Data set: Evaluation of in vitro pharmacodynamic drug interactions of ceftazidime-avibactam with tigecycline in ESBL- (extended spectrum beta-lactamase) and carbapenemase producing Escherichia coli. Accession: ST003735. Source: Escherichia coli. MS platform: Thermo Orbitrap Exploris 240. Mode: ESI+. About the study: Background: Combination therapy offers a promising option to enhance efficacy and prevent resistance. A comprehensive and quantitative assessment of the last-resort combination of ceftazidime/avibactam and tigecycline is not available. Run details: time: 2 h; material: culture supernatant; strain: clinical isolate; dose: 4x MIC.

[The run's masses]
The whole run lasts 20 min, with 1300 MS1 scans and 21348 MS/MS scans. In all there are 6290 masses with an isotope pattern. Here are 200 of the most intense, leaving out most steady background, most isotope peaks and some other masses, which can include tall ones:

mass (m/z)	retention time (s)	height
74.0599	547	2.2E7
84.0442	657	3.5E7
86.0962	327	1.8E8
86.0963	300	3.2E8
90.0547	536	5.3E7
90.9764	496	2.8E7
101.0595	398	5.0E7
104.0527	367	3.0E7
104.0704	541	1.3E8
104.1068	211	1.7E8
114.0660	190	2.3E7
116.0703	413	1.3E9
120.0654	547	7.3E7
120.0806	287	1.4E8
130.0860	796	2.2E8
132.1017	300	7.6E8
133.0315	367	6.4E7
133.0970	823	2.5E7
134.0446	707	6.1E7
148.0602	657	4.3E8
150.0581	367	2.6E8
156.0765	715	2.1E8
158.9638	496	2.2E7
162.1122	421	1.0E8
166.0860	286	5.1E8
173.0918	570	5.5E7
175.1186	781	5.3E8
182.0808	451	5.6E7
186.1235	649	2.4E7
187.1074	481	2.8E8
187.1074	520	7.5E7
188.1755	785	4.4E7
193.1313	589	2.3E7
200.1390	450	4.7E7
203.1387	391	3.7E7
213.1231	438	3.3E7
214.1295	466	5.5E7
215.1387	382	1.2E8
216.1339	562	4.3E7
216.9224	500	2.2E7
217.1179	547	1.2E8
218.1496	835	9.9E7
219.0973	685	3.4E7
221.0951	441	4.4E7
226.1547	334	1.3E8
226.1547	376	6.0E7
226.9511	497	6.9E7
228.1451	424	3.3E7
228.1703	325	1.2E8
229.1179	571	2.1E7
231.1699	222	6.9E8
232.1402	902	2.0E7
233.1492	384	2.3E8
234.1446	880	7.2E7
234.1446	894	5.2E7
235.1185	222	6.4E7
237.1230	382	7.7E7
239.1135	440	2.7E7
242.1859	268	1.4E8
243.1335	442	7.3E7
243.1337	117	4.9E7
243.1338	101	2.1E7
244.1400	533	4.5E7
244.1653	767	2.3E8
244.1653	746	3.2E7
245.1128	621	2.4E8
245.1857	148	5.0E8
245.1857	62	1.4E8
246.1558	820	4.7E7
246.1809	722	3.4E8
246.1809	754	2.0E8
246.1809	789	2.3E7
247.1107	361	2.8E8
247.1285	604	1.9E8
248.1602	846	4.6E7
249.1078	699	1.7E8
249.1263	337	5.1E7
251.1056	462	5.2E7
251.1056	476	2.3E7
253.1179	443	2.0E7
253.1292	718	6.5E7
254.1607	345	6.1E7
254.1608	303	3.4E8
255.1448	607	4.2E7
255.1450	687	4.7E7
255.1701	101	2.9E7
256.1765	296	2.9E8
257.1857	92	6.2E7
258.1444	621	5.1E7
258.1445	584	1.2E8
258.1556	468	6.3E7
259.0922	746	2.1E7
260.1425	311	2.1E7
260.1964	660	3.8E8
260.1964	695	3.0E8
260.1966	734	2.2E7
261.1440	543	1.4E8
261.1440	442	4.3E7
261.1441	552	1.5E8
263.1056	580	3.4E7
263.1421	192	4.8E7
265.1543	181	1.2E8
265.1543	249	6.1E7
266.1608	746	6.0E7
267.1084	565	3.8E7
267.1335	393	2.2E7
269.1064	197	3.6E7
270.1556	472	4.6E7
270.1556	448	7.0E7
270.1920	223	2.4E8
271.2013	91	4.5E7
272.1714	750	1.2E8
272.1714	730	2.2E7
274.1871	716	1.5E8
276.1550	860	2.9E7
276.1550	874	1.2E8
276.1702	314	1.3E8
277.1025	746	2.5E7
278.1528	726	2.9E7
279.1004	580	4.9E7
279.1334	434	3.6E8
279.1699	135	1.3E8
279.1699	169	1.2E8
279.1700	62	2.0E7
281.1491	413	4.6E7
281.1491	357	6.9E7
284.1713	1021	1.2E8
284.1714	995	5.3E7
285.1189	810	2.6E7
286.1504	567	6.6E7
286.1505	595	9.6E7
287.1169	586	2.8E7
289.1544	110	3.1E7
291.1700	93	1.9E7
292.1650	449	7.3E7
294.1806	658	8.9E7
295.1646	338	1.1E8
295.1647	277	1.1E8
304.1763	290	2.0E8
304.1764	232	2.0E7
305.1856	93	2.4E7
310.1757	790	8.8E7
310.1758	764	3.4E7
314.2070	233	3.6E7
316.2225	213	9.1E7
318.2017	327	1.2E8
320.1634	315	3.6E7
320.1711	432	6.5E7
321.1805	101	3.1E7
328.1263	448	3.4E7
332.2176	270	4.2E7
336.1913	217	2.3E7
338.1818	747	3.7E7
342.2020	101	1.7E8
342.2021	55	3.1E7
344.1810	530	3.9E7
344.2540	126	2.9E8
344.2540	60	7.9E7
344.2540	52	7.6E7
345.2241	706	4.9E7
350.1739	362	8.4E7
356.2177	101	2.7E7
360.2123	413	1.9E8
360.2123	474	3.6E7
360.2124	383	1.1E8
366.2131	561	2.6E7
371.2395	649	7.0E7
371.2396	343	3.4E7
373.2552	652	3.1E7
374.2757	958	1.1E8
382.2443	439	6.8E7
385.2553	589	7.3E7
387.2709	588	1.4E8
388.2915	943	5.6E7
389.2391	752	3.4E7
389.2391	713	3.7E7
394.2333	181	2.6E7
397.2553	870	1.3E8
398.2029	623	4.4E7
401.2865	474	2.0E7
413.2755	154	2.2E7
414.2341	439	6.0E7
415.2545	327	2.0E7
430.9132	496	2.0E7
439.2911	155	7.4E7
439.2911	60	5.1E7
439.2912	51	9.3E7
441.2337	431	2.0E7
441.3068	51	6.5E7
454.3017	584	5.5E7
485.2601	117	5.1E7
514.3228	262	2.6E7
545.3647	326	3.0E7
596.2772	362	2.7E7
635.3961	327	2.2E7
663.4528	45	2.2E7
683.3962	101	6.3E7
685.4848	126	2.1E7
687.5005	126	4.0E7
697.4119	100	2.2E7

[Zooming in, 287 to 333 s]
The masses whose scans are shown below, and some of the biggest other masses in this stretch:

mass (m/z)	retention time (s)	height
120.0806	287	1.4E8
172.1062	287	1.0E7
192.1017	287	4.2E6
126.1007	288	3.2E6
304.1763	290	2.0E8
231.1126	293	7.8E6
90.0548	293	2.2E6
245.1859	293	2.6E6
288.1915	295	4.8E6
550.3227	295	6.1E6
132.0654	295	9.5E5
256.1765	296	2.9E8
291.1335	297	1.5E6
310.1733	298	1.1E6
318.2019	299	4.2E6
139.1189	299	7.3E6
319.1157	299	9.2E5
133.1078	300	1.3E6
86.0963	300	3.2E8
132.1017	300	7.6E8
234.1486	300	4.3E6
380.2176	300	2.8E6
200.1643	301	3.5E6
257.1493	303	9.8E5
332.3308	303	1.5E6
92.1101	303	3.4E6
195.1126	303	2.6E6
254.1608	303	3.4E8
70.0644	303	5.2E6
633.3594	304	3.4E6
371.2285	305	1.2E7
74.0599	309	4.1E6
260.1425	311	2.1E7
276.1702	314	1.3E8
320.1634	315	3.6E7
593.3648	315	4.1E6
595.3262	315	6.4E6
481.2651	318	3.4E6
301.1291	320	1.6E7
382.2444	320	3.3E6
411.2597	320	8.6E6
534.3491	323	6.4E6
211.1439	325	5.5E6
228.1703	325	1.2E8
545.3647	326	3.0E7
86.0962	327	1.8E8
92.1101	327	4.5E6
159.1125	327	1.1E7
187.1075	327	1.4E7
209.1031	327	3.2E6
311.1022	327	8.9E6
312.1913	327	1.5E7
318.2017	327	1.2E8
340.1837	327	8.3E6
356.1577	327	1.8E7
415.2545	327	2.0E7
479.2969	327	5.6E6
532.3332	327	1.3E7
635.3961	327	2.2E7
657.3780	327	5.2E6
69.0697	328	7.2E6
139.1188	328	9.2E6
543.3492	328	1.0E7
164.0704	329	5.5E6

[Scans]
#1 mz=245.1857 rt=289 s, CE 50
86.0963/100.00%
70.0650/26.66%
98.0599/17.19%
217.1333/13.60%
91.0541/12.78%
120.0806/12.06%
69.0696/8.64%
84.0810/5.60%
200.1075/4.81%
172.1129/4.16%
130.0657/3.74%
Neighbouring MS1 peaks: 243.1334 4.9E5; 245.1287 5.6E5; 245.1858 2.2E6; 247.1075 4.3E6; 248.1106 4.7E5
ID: [M+H]+ of C12H24N2O3; a weak lead is H-Leu-Ile-OH, CCC(C)C(NC(=O)C(N)CC(C)C)C(=O)O or something close to it. Confidence 0.54.
Peaks:
- 120.0806 C8H10N+
- 98.0599 C5H8NO+
- 91.0541 C7H7+
- 86.0963 C5H12N+
- 84.0810 C5H10N+
- 70.0650 C4H8N+
- 69.0696 C5H9+

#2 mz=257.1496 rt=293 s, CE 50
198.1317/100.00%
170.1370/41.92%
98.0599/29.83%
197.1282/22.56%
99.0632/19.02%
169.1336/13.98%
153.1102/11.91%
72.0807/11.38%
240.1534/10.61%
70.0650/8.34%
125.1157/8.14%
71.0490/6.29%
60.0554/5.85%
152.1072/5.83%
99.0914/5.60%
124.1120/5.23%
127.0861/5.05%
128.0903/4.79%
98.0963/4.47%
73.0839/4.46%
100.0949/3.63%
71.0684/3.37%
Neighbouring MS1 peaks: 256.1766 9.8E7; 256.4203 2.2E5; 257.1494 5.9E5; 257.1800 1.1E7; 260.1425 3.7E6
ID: The ion is C12H21N2O4+. A better scan would help confirm this. Much of the strong signal is not assigned to this ion. The spectrum may be mixed.

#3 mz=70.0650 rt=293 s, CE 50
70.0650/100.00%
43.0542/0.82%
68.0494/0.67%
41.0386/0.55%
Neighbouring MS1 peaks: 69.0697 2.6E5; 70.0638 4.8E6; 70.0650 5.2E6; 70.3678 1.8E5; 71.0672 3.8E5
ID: The ion is C4H8N+. Confidence 0.99. The spectrum may be mixed.
Peaks:
- 70.0650 C4H8N+ (precursor)
- 43.0542 C3H7+
- 41.0386 C3H5+

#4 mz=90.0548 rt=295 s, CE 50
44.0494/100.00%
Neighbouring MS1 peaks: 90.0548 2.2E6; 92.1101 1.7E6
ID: Ion C3H8NO2+, likely [M+H]+ of C3H7NO2; structure open. A better scan would help confirm this. Confidence 0.78.
Peaks:
- 44.0494 C2H6N+
Ranked candidates for C3H7NO2 [M+H]+:
- Alanine, CC(N)C(=O)O (0.31)
- beta-Alanine, NCCC(=O)O (0.04)
- Sarcosine, CNCC(=O)O (0.03)
- not listed (0.62)

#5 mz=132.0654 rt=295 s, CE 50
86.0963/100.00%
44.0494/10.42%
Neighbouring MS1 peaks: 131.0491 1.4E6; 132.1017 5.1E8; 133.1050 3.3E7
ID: The ion is C5H10NO3+. Much of the strong signal is not assigned to this ion. The spectrum may be mixed.

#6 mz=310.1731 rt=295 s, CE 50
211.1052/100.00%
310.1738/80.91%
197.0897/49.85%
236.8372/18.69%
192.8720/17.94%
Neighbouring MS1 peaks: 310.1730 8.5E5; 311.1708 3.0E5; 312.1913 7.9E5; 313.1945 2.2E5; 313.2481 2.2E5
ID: Ion C13H25N3NaO4+, likely [M+Na]+ of C13H25N3O4; structure open. Confidence 0.78.
Peaks:
- 310.1738 C13H25N3NaO4+ (precursor)
- 211.1052 C8H16N2NaO3+
- 197.0897 C7H14N2NaO3+
Ranked candidates for C13H25N3O4 [M+Na]+:
- Ile-Gly-Val, CCC(C)C(N)C(=O)NCC(=O)NC(C(=O)O)C(C)C (0.06)
- Val-Gly-Ile, CCC(C)C(NC(=O)CNC(=O)C(N)C(C)C)C(=O)O (0.04)
- Gly-Leu-Val, CC(C)CC(NC(=O)CN)C(=O)NC(C(=O)O)C(C)C (0.04)
- CCC(NC(=O)C(C)N)C(=O)NC(CC(C)C)C(=O)O (in silico) (0.04)
- not listed (0.82)

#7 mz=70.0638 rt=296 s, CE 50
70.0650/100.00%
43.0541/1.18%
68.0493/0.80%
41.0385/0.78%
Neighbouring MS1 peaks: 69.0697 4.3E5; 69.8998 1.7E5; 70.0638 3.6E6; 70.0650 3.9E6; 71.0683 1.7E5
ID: Best ion formula, uncertain: C4H8N+. Confidence 0.88. The spectrum may be mixed.
Peaks:
- 70.0650 C4H8N+ (precursor)
- 43.0541 C3H7+
- 41.0385 C3H5+

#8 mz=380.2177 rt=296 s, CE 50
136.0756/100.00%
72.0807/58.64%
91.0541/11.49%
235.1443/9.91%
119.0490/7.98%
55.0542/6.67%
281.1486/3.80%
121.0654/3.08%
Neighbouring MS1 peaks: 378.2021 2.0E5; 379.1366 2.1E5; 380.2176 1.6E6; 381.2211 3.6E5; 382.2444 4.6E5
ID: Ion C19H30N3O5+, likely [M+H]+ of C19H29N3O5; structure open. Confidence 1.00.
Peaks:
- 235.1443 C13H19N2O2+
- 136.0756 C8H10NO+
- 119.0490 C8H7O+
- 91.0541 C7H7+
- 72.0807 C4H10N+
- 55.0542 C4H7+
Ranked candidates for C19H29N3O5 [M+H]+:
- Val-tyr-val, CC(C)C(N)C(=O)NC(Cc1ccc(O)cc1)C(=O)NC(C(=O)O)C(C)C (0.23)
- Tyr-Val-Val, CC(C)C(NC(=O)C(NC(=O)C(N)Cc1ccc(O)cc1)C(C)C)C(=O)O (0.07)
- not listed (0.70)

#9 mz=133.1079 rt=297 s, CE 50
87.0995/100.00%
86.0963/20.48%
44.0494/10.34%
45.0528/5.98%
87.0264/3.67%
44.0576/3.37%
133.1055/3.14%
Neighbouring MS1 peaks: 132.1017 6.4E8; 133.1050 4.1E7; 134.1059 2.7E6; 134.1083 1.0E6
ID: By mass alone: 86.0963 C5H12N+, 44.0494 C2H6N+. No formula scored well. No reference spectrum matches.

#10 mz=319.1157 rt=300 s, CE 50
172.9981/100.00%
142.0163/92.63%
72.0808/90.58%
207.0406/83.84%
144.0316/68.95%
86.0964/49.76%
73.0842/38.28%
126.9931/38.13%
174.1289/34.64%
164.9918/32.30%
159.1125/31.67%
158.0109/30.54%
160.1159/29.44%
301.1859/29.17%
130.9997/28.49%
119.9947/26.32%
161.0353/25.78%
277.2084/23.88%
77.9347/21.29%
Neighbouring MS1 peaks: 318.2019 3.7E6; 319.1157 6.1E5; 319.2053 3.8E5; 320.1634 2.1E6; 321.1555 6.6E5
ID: By mass alone: 159.1125 C7H15N2O2+, 86.0964 C5H12N+, 72.0808 C4H10N+. No formula scored well. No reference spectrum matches.

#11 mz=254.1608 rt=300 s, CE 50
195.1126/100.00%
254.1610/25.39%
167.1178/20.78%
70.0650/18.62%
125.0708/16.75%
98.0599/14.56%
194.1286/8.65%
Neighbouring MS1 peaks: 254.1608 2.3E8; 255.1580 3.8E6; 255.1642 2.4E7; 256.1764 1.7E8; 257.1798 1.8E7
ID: [M+H]+ of C11H19N5O2; a weak lead is Verpacamide A, NC(N)=NCCCC1NC(=O)C2CCCN2C1=O or something close to it. Confidence 0.60.
Peaks:
- 254.1610 C11H20N5O2+ (precursor)
- 195.1126 C10H15N2O2+
- 194.1286 C10H16N3O+
- 167.1178 C9H15N2O+
- 125.0708 C6H9N2O+
- 98.0599 C5H8NO+
- 70.0650 C4H8N+

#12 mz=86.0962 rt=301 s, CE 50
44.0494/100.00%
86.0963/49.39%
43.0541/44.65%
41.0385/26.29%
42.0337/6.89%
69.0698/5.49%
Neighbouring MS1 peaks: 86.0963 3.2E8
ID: The ion is C5H12N+. Possibly formed in the source. Confidence 1.00.
Peaks:
- 86.0963 C5H12N+ (precursor)
- 69.0698 C5H9+
- 44.0494 C2H6N+
- 43.0541 C3H7+
- 42.0337 C2H4N+
- 41.0385 C3H5+

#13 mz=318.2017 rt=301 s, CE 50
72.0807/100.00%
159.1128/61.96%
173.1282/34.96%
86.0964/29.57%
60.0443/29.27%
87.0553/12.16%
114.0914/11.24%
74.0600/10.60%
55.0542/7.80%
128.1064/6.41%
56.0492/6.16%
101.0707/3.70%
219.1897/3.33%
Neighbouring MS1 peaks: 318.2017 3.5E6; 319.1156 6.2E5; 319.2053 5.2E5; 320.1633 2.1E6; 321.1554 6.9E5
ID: Ion C14H28N3O5+, likely [M+H]+ of C14H27N3O5; structure open. Confidence 1.00.
Peaks:
- 173.1282 C8H17N2O2+
- 159.1128 C7H15N2O2+
- 128.1064 C7H14NO+
- 114.0914 C6H12NO+
- 87.0553 C3H7N2O+
- 86.0964 C5H12N+
- 74.0600 C3H8NO+
- 72.0807 C4H10N+
- 60.0443 C2H6NO+
- 56.0492 C3H6N+
- 55.0542 C4H7+
Ranked candidates for C14H27N3O5 [M+H]+:
- Ser-Val-Leu, CC(C)CC(NC(=O)C(NC(=O)C(N)CO)C(C)C)C(=O)O (0.12)
- Ser-Leu-Val, CC(C)CC(NC(=O)C(N)CO)C(=O)NC(C(=O)O)C(C)C (0.06)
- Ser-Val-Ile, CCC(C)C(NC(=O)C(NC(=O)C(N)CO)C(C)C)C(=O)O (0.04)
- not listed (0.78)

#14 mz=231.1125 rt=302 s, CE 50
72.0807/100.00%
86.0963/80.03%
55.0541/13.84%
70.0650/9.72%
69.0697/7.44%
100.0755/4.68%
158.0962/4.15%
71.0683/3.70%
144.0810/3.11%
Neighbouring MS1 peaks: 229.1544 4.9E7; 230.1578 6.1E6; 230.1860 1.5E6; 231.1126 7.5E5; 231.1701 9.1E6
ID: The ion is C13H15N2O2+. Possibly formed in the source. Confidence 0.99.
Peaks:
- 158.0962 C11H12N+
- 100.0755 C5H10NO+
- 72.0807 C4H10N+
- 70.0650 C4H8N+
- 69.0697 C5H9+
- 55.0541 C4H7+

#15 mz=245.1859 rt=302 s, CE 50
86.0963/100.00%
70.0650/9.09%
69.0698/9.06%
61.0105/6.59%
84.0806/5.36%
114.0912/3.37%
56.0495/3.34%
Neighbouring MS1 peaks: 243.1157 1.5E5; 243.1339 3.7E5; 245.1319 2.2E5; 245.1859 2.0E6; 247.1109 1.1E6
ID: Ion C12H25N2O3+, likely [M+H]+ of C12H24N2O3; structure open. Confidence 0.97.
Peaks:
- 86.0963 C5H12N+
- 84.0806 C5H10N+
- 70.0650 C4H8N+
- 69.0698 C5H9+

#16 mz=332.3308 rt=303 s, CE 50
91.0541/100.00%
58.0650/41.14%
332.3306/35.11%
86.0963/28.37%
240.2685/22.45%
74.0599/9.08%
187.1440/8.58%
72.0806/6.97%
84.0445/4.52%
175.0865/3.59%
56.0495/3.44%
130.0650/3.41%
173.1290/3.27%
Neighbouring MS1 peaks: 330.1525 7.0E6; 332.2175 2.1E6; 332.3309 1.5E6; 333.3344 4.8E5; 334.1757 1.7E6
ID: Benzyl-dimethyl-tetradecylammonium, CCCCCCCCCCCCCC[N+](C)(C)Cc1ccccc1 or a close isomer (C23H42N, [M]+). Confidence 0.91.
Peaks:
- 332.3306 C23H42N+ (precursor)
- 240.2685 C16H34N+
- 91.0541 C7H7+
- 86.0963 C5H12N+
- 72.0806 C4H10N+
- 58.0650 C3H8N+

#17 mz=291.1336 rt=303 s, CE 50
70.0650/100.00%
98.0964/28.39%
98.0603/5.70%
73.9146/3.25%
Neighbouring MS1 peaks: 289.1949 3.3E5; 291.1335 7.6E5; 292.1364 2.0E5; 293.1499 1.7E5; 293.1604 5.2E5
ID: Ion C15H19N2O4+, likely [M+H]+ of C15H18N2O4; structure open. Confidence 0.97. Likely class: Carboxylic acids and derivatives.
Peaks:
- 98.0964 C6H12N+
- 98.0603 C5H8NO+
- 70.0650 C4H8N+

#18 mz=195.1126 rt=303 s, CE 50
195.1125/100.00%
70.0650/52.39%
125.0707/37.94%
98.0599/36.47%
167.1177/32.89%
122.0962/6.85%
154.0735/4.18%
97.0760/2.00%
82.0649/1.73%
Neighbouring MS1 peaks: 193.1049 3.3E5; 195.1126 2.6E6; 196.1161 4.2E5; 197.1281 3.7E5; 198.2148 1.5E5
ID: Elutes with scan 11, which has this ion among its fragments, so it may be a piece formed before the scan. From this scan alone: The ion is C10H15N2O2+. Confidence 1.00.
Peaks:
- 195.1125 C10H15N2O2+ (precursor)
- 167.1177 C9H15N2O+
- 125.0707 C6H9N2O+
- 122.0962 C8H12N+
- 98.0599 C5H8NO+
- 70.0650 C4H8N+

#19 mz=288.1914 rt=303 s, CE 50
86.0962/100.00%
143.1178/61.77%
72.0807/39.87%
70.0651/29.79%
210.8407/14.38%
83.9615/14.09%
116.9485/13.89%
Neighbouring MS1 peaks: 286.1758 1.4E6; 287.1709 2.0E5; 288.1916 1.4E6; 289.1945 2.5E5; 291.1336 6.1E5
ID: Comes out with scan 6, and together they fit one molecule, C13H25N3O4, as [M+Na]+ there and [M+H]+ here. That would make the ion C13H26N3O4+.
Peaks:
- 143.1178 C7H15N2O+
- 86.0962 C5H12N+
- 72.0807 C4H10N+
- 70.0651 C4H8N+
Ranked candidates for C13H25N3O4 [M+H]+:
- Gly-Ile-Val, CCC(C)C(NC(=O)CN)C(=O)NC(C(=O)O)C(C)C (0.23)
- Gly-Leu-Val, CC(C)CC(NC(=O)CN)C(=O)NC(C(=O)O)C(C)C (0.07)
- not listed (0.70)

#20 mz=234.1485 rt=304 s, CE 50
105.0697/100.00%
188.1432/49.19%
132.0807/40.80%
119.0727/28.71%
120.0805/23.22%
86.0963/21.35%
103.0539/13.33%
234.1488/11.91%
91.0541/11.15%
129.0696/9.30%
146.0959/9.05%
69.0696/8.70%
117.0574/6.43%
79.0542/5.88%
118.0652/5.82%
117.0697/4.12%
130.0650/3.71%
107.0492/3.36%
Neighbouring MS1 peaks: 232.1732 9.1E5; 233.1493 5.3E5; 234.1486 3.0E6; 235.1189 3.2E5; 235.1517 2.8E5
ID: The ion is C14H20NO2+. Confidence 1.00.
Peaks:
- 234.1488 C14H20NO2+ (precursor)
- 188.1432 C13H18N+
- 146.0959 C10H12N+
- 132.0807 C9H10N+
- 129.0696 C10H9+
- 120.0805 C8H10N+
- 119.0727 C8H9N+•
- 118.0652 C8H8N+
- 117.0697 C9H9+
- 105.0697 C8H9+
- 103.0539 C8H7+
- 91.0541 C7H7+
- 86.0963 C5H12N+
- 79.0542 C6H7+
- 69.0696 C5H9+

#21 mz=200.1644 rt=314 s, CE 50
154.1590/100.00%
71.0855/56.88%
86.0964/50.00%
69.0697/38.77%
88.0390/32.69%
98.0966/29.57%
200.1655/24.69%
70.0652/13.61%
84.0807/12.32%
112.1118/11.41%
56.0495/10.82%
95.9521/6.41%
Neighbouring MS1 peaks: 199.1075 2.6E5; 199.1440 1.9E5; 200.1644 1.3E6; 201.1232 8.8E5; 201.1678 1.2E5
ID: Ion C11H22NO2+, likely [M+H]+ of C11H21NO2; structure open. Confidence 0.75.
Peaks:
- 200.1655 C11H22NO2+ (precursor)
- 154.1590 C10H20N+
- 112.1118 C7H14N+
- 98.0966 C6H12N+
- 88.0390 C3H6NO2+
- 86.0964 C5H12N+
- 84.0807 C5H10N+
- 71.0855 C5H11+
- 70.0652 C4H8N+
- 69.0697 C5H9+
- 56.0495 C3H6N+

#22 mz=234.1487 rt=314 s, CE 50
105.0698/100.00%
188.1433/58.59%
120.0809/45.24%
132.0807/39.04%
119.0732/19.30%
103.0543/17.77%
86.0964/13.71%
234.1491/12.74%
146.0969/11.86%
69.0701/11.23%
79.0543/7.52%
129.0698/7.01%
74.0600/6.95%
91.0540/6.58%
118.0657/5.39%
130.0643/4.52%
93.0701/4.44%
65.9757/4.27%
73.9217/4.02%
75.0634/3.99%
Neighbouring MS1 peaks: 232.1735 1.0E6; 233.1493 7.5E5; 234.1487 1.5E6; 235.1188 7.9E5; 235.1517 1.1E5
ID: The ion is C14H20NO2+. Confidence 1.00.
Peaks:
- 234.1491 C14H20NO2+ (precursor)
- 188.1433 C13H18N+
- 146.0969 C10H12N+
- 132.0807 C9H10N+
- 130.0643 C9H8N+
- 129.0698 C10H9+
- 120.0809 C8H10N+
- 119.0732 C8H9N+•
- 118.0657 C8H8N+
- 105.0698 C8H9+
- 103.0543 C8H7+
- 93.0701 C7H9+
- 91.0540 C7H7+
- 86.0964 C5H12N+
- 79.0543 C6H7+
- 74.0600 C3H8NO+
- 69.0701 C5H9+

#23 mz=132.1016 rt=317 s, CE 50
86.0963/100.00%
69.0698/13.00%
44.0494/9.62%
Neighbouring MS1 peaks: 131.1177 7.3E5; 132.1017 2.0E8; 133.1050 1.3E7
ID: C6H13NO2, [M+H]+: Leucine or an isomer (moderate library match). CC(C)CC(N)C(=O)O The spectrum does not separate it from Isoleucine (CCC(C)C(N)C(=O)O).
Peaks:
- 86.0963 C5H12N+
- 69.0698 C5H9+
- 44.0494 C2H6N+

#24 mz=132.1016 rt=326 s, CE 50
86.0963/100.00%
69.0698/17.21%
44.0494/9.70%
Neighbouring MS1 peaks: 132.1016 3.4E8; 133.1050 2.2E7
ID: [M+H]+ of C6H13NO2; probably Leucine, CC(C)CC(N)C(=O)O or a near isomer. Confidence 0.78.
Peaks:
- 86.0963 C5H12N+
- 69.0698 C5H9+
- 44.0494 C2H6N+
Ranked candidates for C6H13NO2 [M+H]+:
- Leucine, CC(C)CC(N)C(=O)O (0.41)
- not listed (0.59)

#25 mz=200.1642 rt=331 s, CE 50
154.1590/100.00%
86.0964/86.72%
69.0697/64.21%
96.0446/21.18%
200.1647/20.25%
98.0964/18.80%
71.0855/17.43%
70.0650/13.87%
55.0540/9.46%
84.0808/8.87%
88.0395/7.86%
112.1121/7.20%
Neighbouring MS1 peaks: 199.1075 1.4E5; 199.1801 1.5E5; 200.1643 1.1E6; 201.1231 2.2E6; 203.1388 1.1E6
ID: Ion C11H22NO2+, likely [M+H]+ of C11H21NO2; structure open. Confidence 0.74.
Peaks:
- 200.1647 C11H22NO2+ (precursor)
- 154.1590 C10H20N+
- 112.1121 C7H14N+
- 98.0964 C6H12N+
- 96.0446 C5H6NO+
- 88.0395 C3H6NO2+
- 86.0964 C5H12N+
- 84.0808 C5H10N+
- 71.0855 C5H11+
- 70.0650 C4H8N+
- 69.0697 C5H9+
- 55.0540 C4H7+

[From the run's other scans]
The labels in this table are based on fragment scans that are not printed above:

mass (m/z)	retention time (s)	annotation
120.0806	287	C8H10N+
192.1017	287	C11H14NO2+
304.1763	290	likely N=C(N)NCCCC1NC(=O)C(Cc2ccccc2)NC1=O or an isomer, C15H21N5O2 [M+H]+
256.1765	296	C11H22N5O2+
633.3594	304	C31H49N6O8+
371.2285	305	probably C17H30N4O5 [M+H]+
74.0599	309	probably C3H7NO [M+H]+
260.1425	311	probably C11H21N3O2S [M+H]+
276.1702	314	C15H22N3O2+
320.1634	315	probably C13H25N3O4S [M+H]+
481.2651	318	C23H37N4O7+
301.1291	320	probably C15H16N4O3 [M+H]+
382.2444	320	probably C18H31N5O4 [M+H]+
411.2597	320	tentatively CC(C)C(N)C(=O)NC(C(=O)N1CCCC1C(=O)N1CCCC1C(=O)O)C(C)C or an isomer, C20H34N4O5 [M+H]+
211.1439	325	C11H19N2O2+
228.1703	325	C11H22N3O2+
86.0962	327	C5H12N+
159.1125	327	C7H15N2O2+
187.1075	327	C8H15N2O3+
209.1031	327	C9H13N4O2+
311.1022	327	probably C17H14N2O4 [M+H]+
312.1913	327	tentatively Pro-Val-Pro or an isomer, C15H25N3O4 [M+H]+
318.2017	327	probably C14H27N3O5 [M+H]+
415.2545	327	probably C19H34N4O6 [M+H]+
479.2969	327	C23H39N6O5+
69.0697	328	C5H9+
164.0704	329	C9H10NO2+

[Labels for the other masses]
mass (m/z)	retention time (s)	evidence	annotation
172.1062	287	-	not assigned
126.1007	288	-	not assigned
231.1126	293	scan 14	C13H15N2O2+
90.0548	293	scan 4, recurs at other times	probably C3H7NO2 [M+H]+ (perhaps background, or a peak's tail)
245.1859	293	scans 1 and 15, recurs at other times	tentatively H-Leu-Ile-OH or an isomer, C12H24N2O3 [M+H]+ (perhaps background, or a peak's tail)
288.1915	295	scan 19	probably C13H25N3O4 [M+H]+
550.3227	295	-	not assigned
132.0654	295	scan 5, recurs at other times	probably C5H10NO3+ (the spectrum may be mixed) (perhaps background, or a peak's tail)
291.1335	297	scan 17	probably C15H18N2O4 [M+H]+
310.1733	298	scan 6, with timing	probably [M+Na]+ of the molecule that gives 288.1915 (C13H25N3O4)
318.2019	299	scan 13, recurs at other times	probably C14H27N3O5 [M+H]+ (perhaps background, or a peak's tail)
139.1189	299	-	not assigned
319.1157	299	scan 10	not assigned
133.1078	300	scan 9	not assigned
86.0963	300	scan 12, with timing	C5H12N+, probably an in-source fragment of the molecule that gives 132.1017 (likely Leucine or an isomer)
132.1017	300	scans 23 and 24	likely Leucine or an isomer, C6H13NO2 [M+H]+
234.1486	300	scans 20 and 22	C14H20NO2+
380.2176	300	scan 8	probably C19H29N3O5 [M+H]+
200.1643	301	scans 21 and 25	probably C11H21NO2 [M+H]+
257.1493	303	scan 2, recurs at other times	probably C12H21N2O4+ (the spectrum may be mixed) (perhaps background, or a peak's tail)
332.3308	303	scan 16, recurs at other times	Benzyl-dimethyl-tetradecylammonium or an isomer, C23H42N [M]+, usually a lab contaminant (perhaps background, or a peak's tail)
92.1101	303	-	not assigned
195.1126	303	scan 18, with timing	C10H15N2O2+, probably an in-source fragment of the molecule that gives 254.1608 (tentatively Verpacamide A or an isomer)
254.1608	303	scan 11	tentatively Verpacamide A or an isomer, C11H19N5O2 [M+H]+
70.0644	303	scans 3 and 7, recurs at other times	C4H8N+ (the spectrum may be mixed) (perhaps background, or a peak's tail)
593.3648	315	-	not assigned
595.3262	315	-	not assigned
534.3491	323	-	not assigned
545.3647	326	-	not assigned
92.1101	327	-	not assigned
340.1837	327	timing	probably [M+Na]+ of the molecule that gives 318.2017 (C14H27N3O5)
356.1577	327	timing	probably [M+K]+ of the molecule that gives 318.2017 (C14H27N3O5)
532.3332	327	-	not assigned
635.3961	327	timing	probably [2M+H]+ of the molecule that gives 318.2017 (C14H27N3O5)
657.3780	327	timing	probably [2M+Na]+ of the molecule that gives 318.2017 (C14H27N3O5)
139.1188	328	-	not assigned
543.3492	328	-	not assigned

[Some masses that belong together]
- At 295 s, 2 masses probably come from one molecule, C13H25N3O4: 288.1915 [M+H]+ and 310.1733 [M+Na]+.
- At 300 s, 2 masses probably come from one molecule, likely Leucine or an isomer (C6H13NO2): 132.1017 [M+H]+ and 86.0963 fragment.
- At 303 s, 2 masses probably come from one molecule, tentatively Verpacamide A or an isomer (C11H19N5O2): 254.1608 [M+H]+ and 195.1126 fragment.
- At 327 s, 5 masses probably come from one molecule, C14H27N3O5: 318.2017 [M+H]+, 340.1837 [M+Na]+, 356.1577 [M+K]+, 635.3961 [2M+H]+ and 657.3780 [2M+Na]+.